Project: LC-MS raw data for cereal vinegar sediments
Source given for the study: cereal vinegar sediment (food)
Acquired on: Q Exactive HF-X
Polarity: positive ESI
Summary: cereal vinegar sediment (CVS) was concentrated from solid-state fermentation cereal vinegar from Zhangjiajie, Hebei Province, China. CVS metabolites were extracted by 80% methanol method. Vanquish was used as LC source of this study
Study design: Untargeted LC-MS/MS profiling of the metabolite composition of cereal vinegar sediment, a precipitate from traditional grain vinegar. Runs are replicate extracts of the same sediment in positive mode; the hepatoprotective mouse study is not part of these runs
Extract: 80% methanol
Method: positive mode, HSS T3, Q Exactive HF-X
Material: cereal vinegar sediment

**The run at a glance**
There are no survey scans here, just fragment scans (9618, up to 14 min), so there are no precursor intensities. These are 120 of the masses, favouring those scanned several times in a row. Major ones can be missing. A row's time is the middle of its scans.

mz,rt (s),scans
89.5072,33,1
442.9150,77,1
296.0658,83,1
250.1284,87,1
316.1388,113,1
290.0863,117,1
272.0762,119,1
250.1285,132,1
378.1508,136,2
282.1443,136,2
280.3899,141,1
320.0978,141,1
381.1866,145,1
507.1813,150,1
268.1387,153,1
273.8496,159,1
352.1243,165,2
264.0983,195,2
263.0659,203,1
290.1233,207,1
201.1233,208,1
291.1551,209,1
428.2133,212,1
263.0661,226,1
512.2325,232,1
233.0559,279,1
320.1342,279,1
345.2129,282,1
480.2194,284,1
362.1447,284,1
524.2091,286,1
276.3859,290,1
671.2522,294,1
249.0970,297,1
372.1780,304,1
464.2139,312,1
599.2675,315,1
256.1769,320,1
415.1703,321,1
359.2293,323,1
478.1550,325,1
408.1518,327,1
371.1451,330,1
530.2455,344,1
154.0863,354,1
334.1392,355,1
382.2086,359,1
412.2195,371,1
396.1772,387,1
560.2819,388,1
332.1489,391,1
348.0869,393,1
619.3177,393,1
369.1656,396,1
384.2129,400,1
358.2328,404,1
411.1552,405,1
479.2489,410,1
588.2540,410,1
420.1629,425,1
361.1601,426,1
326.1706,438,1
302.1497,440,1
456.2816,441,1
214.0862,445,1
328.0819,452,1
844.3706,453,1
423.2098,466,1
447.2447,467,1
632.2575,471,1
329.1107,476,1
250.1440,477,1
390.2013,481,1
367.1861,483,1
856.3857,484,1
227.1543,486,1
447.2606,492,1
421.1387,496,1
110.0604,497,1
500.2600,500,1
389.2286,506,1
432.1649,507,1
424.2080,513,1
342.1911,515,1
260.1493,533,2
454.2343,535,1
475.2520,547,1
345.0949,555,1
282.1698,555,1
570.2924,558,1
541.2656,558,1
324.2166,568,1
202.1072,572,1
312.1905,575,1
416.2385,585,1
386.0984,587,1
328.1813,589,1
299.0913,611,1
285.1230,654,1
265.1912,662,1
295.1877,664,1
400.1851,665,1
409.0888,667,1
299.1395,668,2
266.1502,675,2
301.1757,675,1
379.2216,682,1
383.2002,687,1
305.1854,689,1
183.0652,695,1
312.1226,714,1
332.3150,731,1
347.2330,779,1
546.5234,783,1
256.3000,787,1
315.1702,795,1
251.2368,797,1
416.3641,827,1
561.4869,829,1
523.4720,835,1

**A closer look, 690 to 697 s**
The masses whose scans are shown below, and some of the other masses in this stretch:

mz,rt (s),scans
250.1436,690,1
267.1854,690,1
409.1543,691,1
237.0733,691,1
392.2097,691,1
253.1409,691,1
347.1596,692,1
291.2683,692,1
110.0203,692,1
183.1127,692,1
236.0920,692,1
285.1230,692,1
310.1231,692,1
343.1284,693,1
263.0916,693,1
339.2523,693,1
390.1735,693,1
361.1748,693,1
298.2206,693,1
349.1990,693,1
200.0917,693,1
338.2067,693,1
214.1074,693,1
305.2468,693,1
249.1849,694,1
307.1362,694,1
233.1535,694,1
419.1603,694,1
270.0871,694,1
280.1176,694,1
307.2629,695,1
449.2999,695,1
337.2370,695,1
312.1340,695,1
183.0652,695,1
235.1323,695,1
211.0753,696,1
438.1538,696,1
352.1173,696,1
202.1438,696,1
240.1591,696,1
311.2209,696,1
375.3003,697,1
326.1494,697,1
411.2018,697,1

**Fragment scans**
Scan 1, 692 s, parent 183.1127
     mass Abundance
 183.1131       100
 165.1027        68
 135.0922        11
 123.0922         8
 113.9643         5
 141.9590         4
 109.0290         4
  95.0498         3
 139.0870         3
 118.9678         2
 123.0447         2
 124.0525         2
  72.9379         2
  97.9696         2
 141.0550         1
The ion is C9H15N2O2+. Confidence 0.99.
Annotated peaks:
- 183.1131 C9H15N2O2+ precursor
- 165.1027 C9H13N2O+ (H2O lost)
- 139.0870 C7H11N2O+ (C2H4O lost)
- 135.0922 C8H11N2+ (CH4O2 lost)
- 123.0922 C7H11N2+ (C2H4O2 lost)
- 109.0290 C6H5O2+ (C3H10N2 lost)
- 95.0498 C6H7O+ (C3H8N2O lost)

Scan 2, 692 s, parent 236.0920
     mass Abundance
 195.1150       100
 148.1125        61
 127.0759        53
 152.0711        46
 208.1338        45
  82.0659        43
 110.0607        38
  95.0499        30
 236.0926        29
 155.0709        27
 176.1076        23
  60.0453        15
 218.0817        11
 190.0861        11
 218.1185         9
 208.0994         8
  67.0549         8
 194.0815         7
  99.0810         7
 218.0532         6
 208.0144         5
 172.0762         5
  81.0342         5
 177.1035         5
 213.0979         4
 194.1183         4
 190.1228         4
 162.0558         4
Best ion formula, uncertain: C12H14NO4+. Confidence 0.82.
Annotated peaks:
- 236.0926 C12H14NO4+ precursor
- 218.0817 C12H12NO3+ (H2O lost)
- 194.0815 C10H12NO3+ (C2H2O lost)
- 172.0762 C11H10NO+ (CH2O2 + H2O lost)
- 162.0558 C9H8NO2+ (C3H6O2 lost)
- 155.0709 C8H11O3+ (C4H3NO lost)
- 152.0711 C8H10NO2+ (C4H4O2 lost)
- 148.1125 C10H14N+ (C2O4 lost)
- 127.0759 C7H11O2+ (C5H3NO2 lost)
- 110.0607 C6H8NO+ (C6H6O3 lost)
- 99.0810 C6H11O+ (C6H3NO3 lost)
- 95.0499 C6H7O+ (C6H7NO3 lost)
- 82.0659 C5H8N+ (C7H6O4 lost)
- 81.0342 C5H5O+ (C7H9NO3 lost)
- 67.0549 C5H7+ (C7H7NO4 lost)
- 60.0453 C2H6NO+ (C10H8O3 lost)

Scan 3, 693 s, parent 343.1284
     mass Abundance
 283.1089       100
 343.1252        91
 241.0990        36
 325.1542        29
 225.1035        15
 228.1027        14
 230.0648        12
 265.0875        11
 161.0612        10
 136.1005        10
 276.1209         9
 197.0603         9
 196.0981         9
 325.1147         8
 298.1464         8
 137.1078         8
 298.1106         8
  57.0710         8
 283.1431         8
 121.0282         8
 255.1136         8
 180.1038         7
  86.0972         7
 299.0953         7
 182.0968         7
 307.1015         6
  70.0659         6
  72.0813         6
Losses from the precursor: C2H4O2 to 283.1089. Formula candidates: C18H19N2O5+ 0.91. Top candidate: [M+H]+ of C18H18N2O5. Assuming C18H19N2O5+: assigned product ions: 283.1089 C16H15N2O3+, 265.0875 C17H13O3+, 255.1136 C15H15N2O2+, 241.0990 C14H13N2O2+, 228.1027 C14H14NO2+, 225.1035 C14H13N2O+, 197.0603 C13H9O2+, 196.0981 C10H14NO3+, 182.0968 C13H12N+, 161.0612 C10H9O2+, 137.1078 C8H13N2+, 121.0282 C7H5O2+, 86.0972 C5H12N+, 72.0813 C4H10N+, 70.0659 C4H8N+, 57.0710 C4H9+.

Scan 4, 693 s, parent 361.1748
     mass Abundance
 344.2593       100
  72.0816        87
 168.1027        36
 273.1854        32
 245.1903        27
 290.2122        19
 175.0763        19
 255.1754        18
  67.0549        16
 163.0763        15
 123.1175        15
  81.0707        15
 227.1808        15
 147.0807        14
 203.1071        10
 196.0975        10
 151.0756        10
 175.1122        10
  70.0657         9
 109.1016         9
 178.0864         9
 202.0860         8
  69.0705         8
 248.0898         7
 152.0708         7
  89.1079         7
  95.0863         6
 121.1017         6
Low-mass fragments fit 123.1175 C9H15+, 121.1017 C9H13+, 109.1016 C8H13+, 95.0863 C7H11+, 89.1079 C4H13N2+, 81.0707 C6H9+, 72.0816 C4H10N+, 70.0657 C4H8N+, 69.0705 C5H9+, 67.0549 C5H7+.

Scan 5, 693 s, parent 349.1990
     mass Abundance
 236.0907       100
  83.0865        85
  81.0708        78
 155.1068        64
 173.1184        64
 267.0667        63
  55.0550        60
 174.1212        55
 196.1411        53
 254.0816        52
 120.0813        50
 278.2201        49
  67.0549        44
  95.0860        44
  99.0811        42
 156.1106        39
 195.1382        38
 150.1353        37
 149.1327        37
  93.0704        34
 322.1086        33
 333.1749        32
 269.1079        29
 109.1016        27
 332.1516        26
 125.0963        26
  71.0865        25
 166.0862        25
Low-mass fragments fit 173.1184 C9H17O3+, 149.1327 C11H17+, 120.0813 C8H10N+, 109.1016 C8H13+, 99.0811 C6H11O+, 95.0860 C7H11+, 93.0704 C7H9+, 83.0865 C6H11+, 81.0708 C6H9+, 67.0549 C5H7+, 55.0550 C4H7+.

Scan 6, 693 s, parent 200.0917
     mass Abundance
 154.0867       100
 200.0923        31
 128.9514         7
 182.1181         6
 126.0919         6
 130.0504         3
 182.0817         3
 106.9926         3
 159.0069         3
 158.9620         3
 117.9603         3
The ion is C9H14NO4+. Confidence 0.99. Likely class: Carboxylic acids and derivatives.
Annotated peaks:
- 200.0923 C9H14NO4+ precursor
- 154.0867 C8H12NO2+ (CH2O2 lost)
- 126.0919 C7H12NO+ (C2H2O3 lost)

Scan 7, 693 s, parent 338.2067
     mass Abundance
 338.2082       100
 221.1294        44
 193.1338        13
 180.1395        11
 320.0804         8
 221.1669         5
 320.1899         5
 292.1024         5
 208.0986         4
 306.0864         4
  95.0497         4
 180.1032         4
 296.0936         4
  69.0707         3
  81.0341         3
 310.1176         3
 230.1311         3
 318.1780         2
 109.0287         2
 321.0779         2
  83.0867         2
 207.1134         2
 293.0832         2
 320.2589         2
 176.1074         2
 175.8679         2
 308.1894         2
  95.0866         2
Best ion formula, uncertain: C17H28N3O4+. This scan alone may not settle the call. Confidence 0.76.
Annotated peaks:
- 338.2082 C17H28N3O4+ precursor
- 221.1294 C12H17N2O2+ (C5H11NO2 lost)
- 208.0986 C11H14NO3+ (C6H14N2O lost)
- 207.1134 C11H15N2O2+ (C6H13NO2 lost)
- 193.1338 C11H17N2O+ (C6H11NO3 lost)
- 180.1395 C11H18NO+ (C6H10N2O3 lost)
- 180.1032 C10H14NO2+ (C7H14N2O2 lost)
- 176.1074 C11H14NO+ (C6H14N2O3 lost)
- 109.0287 C6H5O2+
- 95.0866 C7H11+
- 95.0497 C6H7O+
- 83.0867 C6H11+
- 81.0341 C5H5O+
- 69.0707 C5H9+

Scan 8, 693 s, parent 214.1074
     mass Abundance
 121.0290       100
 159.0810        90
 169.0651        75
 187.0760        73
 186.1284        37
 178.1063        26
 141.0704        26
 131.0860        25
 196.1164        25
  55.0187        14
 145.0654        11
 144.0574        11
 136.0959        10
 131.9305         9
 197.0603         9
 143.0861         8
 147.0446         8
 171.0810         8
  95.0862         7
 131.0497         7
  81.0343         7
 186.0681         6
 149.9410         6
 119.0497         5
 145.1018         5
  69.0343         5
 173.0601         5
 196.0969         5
Best ion formula, uncertain: C10H16NO4+. Much of the strong signal is not assigned to this ion.

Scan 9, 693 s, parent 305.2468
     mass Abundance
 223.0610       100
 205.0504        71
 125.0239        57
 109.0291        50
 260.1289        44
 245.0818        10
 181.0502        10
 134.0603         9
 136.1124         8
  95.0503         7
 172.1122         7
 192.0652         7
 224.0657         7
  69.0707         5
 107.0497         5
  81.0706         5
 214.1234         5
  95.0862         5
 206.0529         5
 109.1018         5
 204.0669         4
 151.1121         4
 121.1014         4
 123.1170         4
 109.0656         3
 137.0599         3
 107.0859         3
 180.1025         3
Low-mass fragments fit 109.0291 C6H5O2+, 107.0497 C7H7O+, 81.0706 C6H9+, 69.0707 C5H9+.

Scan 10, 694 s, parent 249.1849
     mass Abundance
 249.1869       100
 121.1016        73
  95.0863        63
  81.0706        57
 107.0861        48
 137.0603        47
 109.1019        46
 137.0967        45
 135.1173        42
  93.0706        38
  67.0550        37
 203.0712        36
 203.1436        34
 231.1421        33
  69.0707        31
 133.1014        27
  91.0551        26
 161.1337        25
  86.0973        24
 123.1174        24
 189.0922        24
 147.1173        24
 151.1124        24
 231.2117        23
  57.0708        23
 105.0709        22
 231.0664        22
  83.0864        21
Losses from the precursor: C2H6O to 203.1436. Low-mass fragments fit 161.1337 C12H17+, 151.1124 C10H15O+, 147.1173 C11H15+, 137.0967 C9H13O+, 135.1173 C10H15+, 133.1014 C10H13+, 123.1174 C9H15+, 121.1016 C9H13+, 109.1019 C8H13+, 107.0861 C8H11+, 105.0709 C8H9+, 95.0863 C7H11+, 93.0706 C7H9+, 91.0551 C7H7+, 86.0973 C5H12N+, 83.0864 C6H11+, 81.0706 C6H9+, 69.0707 C5H9+, 67.0550 C5H7+, 57.0708 C4H9+.

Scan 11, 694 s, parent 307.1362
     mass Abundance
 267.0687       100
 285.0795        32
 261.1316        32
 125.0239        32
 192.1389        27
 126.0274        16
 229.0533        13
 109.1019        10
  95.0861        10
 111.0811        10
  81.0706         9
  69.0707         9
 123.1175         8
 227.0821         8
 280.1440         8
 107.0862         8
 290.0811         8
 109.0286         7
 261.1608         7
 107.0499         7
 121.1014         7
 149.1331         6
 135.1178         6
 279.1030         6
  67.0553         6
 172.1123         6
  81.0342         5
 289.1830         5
Losses from the precursor: CH2O2 to 261.1316. Low-mass fragments fit 149.1331 C11H17+, 135.1178 C10H15+, 125.0239 C6H5O3+, 123.1175 C9H15+, 121.1014 C9H13+, 111.0811 C7H11O+, 109.1019 C8H13+, 109.0286 C6H5O2+, 107.0862 C8H11+, 107.0499 C7H7O+, 95.0861 C7H11+, 81.0706 C6H9+, 81.0342 C5H5O+, 69.0707 C5H9+.

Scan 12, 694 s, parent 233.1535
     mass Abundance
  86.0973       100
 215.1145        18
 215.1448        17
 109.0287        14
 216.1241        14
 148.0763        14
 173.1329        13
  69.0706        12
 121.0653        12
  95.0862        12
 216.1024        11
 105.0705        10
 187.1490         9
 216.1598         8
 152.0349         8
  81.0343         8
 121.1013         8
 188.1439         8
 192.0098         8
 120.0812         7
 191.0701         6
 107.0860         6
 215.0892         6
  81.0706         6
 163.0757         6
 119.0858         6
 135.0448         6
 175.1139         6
Losses from the precursor: H2O to 215.1448, C2H4O2 to 173.1329. Low-mass fragments fit 173.1329 C13H17+, 121.1013 C9H13+, 121.0653 C8H9O+, 119.0858 C9H11+, 109.0287 C6H5O2+, 107.0860 C8H11+, 105.0705 C8H9+, 95.0862 C7H11+, 86.0973 C5H12N+, 81.0706 C6H9+, 81.0343 C5H5O+, 69.0706 C5H9+.

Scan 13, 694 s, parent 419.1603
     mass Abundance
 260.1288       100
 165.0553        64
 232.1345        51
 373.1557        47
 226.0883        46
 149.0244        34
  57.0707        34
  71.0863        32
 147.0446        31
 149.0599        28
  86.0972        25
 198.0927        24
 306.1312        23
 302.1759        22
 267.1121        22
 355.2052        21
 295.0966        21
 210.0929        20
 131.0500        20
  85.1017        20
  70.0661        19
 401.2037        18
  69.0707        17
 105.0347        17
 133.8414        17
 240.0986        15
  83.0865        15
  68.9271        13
Best ion formula, uncertain: C24H23N2O5+. Confidence 0.81.
Annotated peaks:
- 373.1557 C23H21N2O3+ (CH2O2 lost)
- 267.1121 C13H17NO5+•
- 260.1288 C15H18NO3+ (C9H5NO2 lost)
- 232.1345 C14H18NO2+ (C10H5NO3 lost)
- 226.0883 C14H12NO2+ (C10H11NO3 lost)
- 210.0929 C14H12NO+
- 198.0927 C13H12NO+
- 165.0553 C9H9O3+
- 149.0599 C9H9O2+
- 149.0244 C8H5O3+
- 147.0446 C9H7O2+
- 131.0500 C9H7O+
- 105.0347 C7H5O+
- 86.0972 C5H12N+
- 85.1017 C6H13+
- 83.0865 C6H11+
- 71.0863 C5H11+
- 70.0661 C4H8N+
- 69.0707 C5H9+
- 57.0707 C4H9+

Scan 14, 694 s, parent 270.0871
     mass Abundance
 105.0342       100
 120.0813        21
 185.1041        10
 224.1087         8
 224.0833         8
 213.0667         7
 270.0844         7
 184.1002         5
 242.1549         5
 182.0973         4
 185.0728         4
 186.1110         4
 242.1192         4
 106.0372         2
Best ion formula, uncertain: C14H12N3O3+. Confidence 0.62.
Annotated peaks:
- 224.0833 C13H10N3O+ (CH2O2 lost)
- 213.0667 C12H9N2O2+ (C2H3NO lost)
- 182.0973 C13H12N+ (CN2O3 lost)
- 105.0342 C7H5O+ (C7H7N3O2 lost)

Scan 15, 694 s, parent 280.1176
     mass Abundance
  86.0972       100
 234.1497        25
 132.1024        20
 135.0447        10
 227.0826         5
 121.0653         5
Best ion formula, uncertain: C14H18NO5+. Confidence 0.69.
Annotated peaks:
- 135.0447 C8H7O2+ (C6H11NO3 lost)
- 132.1024 C6H14NO2+ (C8H4O3 lost)
- 121.0653 C8H9O+ (C6H9NO4 lost)
- 86.0972 C5H12N+ (C9H6O5 lost)

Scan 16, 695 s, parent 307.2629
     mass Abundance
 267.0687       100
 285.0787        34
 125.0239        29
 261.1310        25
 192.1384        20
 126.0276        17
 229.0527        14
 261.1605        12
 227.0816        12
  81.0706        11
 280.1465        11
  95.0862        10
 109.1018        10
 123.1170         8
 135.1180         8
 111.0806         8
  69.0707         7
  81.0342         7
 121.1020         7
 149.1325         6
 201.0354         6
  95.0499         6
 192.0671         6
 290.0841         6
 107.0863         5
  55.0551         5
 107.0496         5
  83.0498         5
Best ion formula, uncertain: C20H35O2+. Much of the strong signal is not assigned to this ion.

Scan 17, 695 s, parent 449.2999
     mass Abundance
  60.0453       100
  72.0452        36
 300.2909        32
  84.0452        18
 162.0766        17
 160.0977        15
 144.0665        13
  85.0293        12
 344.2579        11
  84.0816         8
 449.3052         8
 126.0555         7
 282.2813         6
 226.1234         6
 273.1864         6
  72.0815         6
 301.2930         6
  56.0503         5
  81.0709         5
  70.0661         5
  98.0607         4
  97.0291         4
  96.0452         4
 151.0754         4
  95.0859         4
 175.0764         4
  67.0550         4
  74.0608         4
Low-mass fragments fit 160.0977 C7H14NO3+, 144.0665 C6H10NO3+, 126.0555 C6H8NO2+, 85.0293 C4H5O2+, 84.0816 C5H10N+, 84.0452 C4H6NO+, 72.0815 C4H10N+, 72.0452 C3H6NO+, 60.0453 C2H6NO+, 56.0503 C3H6N+. Formula candidates: C25H41N2O5+ 0.26.

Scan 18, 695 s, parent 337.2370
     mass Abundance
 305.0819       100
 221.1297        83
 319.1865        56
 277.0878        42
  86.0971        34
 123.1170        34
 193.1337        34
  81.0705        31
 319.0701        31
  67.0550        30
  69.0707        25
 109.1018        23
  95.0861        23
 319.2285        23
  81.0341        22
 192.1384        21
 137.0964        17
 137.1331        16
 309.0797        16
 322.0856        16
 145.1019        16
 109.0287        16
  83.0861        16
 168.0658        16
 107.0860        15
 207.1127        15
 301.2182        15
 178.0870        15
Losses from the precursor: H2O to 319.2285, 2 H2O to 301.2182. Low-mass fragments fit 145.1019 C11H13+, 137.1331 C10H17+, 137.0964 C9H13O+, 123.1170 C9H15+, 109.1018 C8H13+, 109.0287 C6H5O2+, 107.0860 C8H11+, 95.0861 C7H11+, 86.0971 C5H12N+, 83.0861 C6H11+, 81.0705 C6H9+, 81.0341 C5H5O+, 69.0707 C5H9+, 67.0550 C5H7+.

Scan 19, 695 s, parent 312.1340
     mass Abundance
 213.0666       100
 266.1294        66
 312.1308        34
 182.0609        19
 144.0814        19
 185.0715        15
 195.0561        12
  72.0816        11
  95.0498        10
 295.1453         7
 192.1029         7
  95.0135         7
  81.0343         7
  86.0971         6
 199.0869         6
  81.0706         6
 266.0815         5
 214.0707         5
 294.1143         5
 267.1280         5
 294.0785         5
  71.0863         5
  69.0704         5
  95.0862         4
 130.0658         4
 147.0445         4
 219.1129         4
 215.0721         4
Ion C17H18N3O3+; neutral C17H17N3O3, RDBE 11; structure open.
Annotated peaks:
- 266.1294 C16H16N3O+ (CH2O2 lost)
- 266.0815 C16H12NO3+ (CH6N2 lost)
- 213.0666 C12H9N2O2+ (C5H9NO lost)
- 199.0869 C12H11N2O+ (C5H7NO2 lost)
- 195.0561 C12H7N2O+ (C5H11NO2 lost)
- 192.1029 C11H14NO2+ (C6H4N2O lost)
- 185.0715 C11H9N2O+ (C6H9NO2 lost)
- 182.0609 C12H8NO+ (C5H10N2O2 lost)
- 144.0814 C10H10N+ (C7H8N2O3 lost)
- 130.0658 C9H8N+ (C8H10N2O3 lost)
- 95.0862 C7H11+
- 95.0498 C6H7O+
- 95.0135 C5H3O2+
- 86.0971 C5H12N+
- 81.0706 C6H9+
- 81.0343 C5H5O+
- 72.0816 C4H10N+
- 71.0863 C5H11+
- 69.0704 C5H9+

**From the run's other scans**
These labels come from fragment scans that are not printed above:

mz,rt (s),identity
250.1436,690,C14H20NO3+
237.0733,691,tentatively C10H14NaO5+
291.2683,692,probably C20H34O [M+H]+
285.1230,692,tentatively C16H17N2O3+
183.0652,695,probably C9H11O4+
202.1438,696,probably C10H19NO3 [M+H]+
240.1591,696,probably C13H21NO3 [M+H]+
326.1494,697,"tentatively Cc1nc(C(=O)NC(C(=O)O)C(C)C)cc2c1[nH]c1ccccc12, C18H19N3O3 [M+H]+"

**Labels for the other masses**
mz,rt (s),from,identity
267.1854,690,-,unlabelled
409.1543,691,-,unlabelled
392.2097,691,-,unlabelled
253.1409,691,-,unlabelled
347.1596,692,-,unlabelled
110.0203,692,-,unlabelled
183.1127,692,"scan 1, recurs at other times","C9H15N2O2+ (perhaps background, or a peak's tail)"
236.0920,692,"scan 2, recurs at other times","tentatively C12H14NO4+ (perhaps background, or a peak's tail)"
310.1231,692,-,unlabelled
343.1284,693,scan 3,unlabelled
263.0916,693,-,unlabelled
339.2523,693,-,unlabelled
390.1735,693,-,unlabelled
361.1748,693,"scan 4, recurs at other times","unlabelled (perhaps background, or a peak's tail)"
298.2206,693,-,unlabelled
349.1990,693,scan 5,unlabelled
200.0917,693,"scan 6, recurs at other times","C9H14NO4+ (perhaps background, or a peak's tail)"
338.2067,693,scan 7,tentatively C17H28N3O4+
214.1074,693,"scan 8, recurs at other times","tentatively C10H16NO4+ (the spectrum may be mixed) (perhaps background, or a peak's tail)"
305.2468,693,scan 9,unlabelled
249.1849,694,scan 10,unlabelled
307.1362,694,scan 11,unlabelled
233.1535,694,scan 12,unlabelled
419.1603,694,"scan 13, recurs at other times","tentatively C24H23N2O5+ (perhaps background, or a peak's tail)"
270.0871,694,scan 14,tentatively C14H12N3O3+
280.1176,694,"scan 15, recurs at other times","tentatively C14H18NO5+ (perhaps background, or a peak's tail)"
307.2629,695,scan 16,tentatively C20H35O2+ (the spectrum may be mixed)
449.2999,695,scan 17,unlabelled
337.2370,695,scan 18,unlabelled
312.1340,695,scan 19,C17H18N3O3+
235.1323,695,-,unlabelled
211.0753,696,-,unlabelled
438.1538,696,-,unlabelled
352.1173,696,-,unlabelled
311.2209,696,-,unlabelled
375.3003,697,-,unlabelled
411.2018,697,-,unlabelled